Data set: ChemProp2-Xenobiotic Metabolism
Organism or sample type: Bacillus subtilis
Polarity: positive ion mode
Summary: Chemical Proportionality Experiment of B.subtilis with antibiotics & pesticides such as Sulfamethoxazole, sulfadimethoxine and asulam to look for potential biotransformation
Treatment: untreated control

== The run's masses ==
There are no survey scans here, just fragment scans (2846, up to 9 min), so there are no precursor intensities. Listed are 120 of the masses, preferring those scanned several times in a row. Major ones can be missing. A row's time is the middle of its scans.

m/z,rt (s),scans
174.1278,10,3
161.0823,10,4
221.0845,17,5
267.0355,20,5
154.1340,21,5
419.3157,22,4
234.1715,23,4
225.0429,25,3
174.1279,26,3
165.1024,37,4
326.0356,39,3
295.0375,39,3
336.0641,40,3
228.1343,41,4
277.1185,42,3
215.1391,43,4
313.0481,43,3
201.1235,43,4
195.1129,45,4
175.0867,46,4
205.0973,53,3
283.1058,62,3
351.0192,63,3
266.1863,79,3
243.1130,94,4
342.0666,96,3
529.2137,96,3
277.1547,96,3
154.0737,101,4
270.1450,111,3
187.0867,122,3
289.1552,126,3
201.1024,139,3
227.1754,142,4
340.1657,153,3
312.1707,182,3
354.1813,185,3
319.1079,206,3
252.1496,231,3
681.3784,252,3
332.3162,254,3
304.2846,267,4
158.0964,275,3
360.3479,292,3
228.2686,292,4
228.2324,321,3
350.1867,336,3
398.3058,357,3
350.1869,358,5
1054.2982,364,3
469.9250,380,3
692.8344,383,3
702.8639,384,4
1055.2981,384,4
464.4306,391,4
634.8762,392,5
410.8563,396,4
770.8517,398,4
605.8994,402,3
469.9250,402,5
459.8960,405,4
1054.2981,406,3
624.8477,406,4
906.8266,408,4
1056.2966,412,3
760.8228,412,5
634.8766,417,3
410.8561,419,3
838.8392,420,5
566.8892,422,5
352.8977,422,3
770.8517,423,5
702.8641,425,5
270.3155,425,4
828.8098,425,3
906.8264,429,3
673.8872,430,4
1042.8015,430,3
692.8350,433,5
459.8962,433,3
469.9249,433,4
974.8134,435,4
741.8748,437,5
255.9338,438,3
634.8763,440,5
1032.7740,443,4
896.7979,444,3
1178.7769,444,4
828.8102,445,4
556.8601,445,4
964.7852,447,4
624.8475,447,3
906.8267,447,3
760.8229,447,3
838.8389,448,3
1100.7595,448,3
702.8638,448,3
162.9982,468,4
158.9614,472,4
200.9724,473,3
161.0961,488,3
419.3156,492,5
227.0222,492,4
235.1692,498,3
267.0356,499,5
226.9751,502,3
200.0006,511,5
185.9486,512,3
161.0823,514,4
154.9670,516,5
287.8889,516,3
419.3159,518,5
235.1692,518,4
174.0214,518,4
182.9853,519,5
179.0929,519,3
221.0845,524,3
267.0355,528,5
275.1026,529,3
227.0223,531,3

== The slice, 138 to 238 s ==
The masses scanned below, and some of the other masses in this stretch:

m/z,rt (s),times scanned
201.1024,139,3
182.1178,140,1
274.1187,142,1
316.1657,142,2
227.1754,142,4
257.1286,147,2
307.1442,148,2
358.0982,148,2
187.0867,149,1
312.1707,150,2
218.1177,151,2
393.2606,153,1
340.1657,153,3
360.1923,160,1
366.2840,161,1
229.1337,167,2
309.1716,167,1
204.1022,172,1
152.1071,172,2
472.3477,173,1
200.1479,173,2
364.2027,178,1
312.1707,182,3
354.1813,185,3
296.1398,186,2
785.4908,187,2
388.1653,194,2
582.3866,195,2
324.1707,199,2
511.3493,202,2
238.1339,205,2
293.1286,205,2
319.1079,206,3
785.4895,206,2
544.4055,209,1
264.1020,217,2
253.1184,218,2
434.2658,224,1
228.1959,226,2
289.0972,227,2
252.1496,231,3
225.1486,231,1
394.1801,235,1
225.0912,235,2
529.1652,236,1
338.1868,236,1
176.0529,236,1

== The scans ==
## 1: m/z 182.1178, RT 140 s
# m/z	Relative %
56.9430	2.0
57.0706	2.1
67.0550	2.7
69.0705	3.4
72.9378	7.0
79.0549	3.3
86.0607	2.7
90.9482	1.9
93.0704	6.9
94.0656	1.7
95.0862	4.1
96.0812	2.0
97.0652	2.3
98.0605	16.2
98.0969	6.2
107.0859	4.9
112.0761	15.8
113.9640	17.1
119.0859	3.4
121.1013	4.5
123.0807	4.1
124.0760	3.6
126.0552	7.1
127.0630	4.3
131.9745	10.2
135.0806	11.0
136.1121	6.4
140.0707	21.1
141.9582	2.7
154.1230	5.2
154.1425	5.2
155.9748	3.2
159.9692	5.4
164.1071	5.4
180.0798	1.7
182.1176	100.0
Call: Mass differences fit H2O to 164.1071, C3H6 to 140.0707, CH2O2 to 136.1121, C4H8 to 126.0552. C10H16NO2+; most likely C10H15NO2 as [M+H]+. No structure assigned.

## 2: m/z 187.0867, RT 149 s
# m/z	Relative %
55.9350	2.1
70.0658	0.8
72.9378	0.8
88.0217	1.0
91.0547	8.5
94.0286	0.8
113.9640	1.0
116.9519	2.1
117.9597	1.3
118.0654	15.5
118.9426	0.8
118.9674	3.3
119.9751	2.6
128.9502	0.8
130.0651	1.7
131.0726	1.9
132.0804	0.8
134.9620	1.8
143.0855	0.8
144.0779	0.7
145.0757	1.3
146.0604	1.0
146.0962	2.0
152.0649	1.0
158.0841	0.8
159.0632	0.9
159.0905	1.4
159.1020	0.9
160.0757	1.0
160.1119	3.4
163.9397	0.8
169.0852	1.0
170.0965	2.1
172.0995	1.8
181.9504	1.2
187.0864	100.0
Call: Tentative composition C11H11N2O+.
Chance of each structure for C11H10N2O [M+H]+:
4-benzylidene-2-methyl-1H-imidazol-5-one, CC1=NC(=Cc2ccccc2)C(=O)N1 19%
not listed 81%

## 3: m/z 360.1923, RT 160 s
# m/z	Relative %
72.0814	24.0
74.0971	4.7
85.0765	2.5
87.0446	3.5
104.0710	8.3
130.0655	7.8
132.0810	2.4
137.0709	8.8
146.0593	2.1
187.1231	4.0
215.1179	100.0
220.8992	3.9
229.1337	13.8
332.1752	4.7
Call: Tentative composition C19H26N3O4+. Another ion of the same compound would help confirm this.

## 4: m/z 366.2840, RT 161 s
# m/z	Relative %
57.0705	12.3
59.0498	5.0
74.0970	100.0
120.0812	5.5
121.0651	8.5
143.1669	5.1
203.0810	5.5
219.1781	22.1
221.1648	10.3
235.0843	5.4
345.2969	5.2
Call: Fragments with one fitting formula: 121.0651 C8H9O+, 120.0812 C8H10N+, 74.0970 C4H12N+.

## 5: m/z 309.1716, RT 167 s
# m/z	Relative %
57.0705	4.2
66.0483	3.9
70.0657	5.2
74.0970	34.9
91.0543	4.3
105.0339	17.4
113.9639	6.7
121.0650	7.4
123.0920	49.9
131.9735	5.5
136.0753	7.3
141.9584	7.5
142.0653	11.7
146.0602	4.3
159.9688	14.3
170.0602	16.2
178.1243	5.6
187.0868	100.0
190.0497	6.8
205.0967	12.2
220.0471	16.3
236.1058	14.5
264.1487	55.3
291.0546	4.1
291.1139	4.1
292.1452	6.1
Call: Fragments: 187.0868 C11H11N2O+, 123.0920 C7H11N2+. Tentative composition C18H21N4O+.

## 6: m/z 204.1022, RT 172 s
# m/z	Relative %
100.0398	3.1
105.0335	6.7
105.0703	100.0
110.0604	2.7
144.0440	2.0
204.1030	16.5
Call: Tentatively O=C(O)CCC(=O)NCCc1ccccc1 (C12H15NO3, [M+H-H2O]+).
Chance of each structure for C12H15NO3 [M+H-H2O]+:
O=C(O)CCC(=O)NCCc1ccccc1 53%
not listed 47%

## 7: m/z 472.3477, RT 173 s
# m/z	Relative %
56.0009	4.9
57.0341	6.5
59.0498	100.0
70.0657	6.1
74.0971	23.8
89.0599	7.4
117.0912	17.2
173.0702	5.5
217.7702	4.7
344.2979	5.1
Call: Fragments with one fitting formula: 117.0912 C6H13O2+, 89.0599 C4H9O2+, 70.0657 C4H8N+.

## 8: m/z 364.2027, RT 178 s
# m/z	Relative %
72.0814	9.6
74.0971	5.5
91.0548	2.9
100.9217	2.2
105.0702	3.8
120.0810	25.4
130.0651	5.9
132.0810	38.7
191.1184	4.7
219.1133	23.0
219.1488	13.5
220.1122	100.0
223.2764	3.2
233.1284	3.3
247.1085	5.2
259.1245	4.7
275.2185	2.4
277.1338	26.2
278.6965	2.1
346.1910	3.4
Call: Fragments: 220.1122 C16H14N+, 132.0810 C9H10N+. C22H26N3O2+; most likely C22H25N3O2 as [M+H]+. No structure assigned.

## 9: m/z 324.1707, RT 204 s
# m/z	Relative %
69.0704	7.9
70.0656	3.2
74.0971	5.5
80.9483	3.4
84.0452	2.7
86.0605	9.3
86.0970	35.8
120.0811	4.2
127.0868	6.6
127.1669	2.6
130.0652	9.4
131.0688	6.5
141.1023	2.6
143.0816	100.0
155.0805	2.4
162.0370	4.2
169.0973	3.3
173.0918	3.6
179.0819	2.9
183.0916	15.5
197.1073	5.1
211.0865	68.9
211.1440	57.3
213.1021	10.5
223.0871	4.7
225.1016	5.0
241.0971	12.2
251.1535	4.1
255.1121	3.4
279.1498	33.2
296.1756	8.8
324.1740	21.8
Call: Mass differences fit CH3NO to 279.1498. Fragment formulas: 211.0865 C13H11N2O+, 143.0816 C6H11N2O2+. Tentative composition C19H22N3O2+.

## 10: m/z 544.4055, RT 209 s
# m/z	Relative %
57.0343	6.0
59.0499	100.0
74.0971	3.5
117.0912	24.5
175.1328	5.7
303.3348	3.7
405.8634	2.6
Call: C26H58NO10+; most likely C26H54O10 as [M+NH4]+. No structure assigned.
Chance of each structure for C26H54O10 [M+NH4]+:
CC(O)COC(C)COC(C)COC(C)COC(C)COC(C)COC(C)COC(C)COCCO (in silico) 13%
CC(CO)OCC(C)OCC(C)OCC(C)OCC(C)OCC(C)OCC(C)OCC(C)OCCO (in silico) 7%
not listed 80%

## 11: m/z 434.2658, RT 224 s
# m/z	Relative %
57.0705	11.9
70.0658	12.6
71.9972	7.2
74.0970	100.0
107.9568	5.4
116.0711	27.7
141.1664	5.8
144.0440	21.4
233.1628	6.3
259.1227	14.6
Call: Fragments with one fitting formula: 116.0711 C5H10NO2+, 74.0970 C4H12N+.

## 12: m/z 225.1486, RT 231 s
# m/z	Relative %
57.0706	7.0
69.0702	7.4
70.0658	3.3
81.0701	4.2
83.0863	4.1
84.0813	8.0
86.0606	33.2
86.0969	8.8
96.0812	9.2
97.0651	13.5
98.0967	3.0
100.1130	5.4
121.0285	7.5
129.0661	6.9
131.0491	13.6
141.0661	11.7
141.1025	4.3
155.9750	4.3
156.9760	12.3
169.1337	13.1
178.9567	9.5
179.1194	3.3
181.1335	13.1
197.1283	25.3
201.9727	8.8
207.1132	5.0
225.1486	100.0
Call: Fragments with one fitting formula: 169.1337 C9H17N2O+, 97.0651 C6H9O+, 86.0969 C5H12N+, 81.0701 C6H9+, 69.0702 C5H9+. Possible markers: 86.0969 (leucine or isoleucine immonium).

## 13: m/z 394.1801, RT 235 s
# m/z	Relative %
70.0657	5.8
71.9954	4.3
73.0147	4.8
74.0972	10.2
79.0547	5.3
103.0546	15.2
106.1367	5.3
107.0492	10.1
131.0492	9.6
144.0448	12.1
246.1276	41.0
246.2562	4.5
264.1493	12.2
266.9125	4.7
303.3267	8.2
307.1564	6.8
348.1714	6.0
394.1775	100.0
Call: Fragments with one fitting formula: 107.0492 C7H7O+, 103.0546 C8H7+, 79.0547 C6H7+, 70.0657 C4H8N+. Candidate ion formulas, none certain: C19H28N3O4S+ 0.29.

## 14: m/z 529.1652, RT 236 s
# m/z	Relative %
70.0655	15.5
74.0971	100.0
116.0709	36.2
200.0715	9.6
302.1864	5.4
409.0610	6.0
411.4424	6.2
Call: Fragments with one fitting formula: 116.0709 C5H10NO2+, 70.0655 C4H8N+. Possible markers: 70.0655 (proline immonium).

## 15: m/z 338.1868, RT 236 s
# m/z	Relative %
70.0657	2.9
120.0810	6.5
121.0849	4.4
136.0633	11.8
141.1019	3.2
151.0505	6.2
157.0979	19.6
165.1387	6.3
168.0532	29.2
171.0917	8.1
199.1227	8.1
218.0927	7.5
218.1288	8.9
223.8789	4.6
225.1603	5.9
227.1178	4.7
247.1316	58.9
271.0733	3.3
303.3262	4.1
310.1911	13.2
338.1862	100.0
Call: Mass differences fit CO to 310.1911. Tentative composition C20H24N3O2+.

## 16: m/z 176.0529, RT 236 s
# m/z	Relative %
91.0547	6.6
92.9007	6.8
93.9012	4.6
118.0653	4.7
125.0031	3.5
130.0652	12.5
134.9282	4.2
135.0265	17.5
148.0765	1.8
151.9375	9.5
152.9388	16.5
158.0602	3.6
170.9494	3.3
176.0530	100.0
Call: Fragments with one fitting formula: 130.0652 C9H8N+, 118.0653 C8H8N+, 91.0547 C7H7+. Possible markers: 130.0652 (indole methylene), 91.0547 (benzyl or tropylium).

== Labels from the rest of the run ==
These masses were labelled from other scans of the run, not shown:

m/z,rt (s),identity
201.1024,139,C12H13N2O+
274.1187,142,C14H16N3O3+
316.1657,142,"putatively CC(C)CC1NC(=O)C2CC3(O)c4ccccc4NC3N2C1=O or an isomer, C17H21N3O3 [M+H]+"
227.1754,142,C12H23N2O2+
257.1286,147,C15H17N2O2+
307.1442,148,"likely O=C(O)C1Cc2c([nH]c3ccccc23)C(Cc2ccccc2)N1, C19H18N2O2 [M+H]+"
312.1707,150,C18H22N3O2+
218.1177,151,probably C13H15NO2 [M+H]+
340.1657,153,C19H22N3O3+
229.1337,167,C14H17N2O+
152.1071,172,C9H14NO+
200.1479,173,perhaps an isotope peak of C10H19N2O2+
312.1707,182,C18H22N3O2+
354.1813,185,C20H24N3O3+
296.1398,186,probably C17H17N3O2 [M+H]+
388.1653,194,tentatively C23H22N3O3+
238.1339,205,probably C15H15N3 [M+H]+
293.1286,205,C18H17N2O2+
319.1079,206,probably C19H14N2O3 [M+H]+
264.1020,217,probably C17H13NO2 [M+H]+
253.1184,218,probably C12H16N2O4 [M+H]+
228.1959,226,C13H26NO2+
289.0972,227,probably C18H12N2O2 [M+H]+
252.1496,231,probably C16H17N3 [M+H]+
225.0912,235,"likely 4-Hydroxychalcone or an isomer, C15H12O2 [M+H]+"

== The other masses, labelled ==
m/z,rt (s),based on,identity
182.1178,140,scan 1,probably C10H15NO2 [M+H]+
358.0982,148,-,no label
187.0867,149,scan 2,tentatively C11H11N2O+
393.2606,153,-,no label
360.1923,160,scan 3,tentatively C19H26N3O4+
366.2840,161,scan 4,no label
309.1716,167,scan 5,tentatively C18H21N4O+
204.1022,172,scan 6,"tentatively O=C(O)CCC(=O)NCCc1ccccc1, C12H15NO3 [M+H-H2O]+"
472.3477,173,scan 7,no label
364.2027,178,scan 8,probably C22H25N3O2 [M+H]+
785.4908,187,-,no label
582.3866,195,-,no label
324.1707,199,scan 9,tentatively C19H22N3O2+
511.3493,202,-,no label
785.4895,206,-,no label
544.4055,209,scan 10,probably C26H54O10 [M+NH4]+
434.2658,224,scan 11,no label
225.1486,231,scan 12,no label
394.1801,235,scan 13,no label
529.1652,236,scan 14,no label
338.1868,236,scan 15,tentatively C20H24N3O2+
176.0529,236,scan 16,no label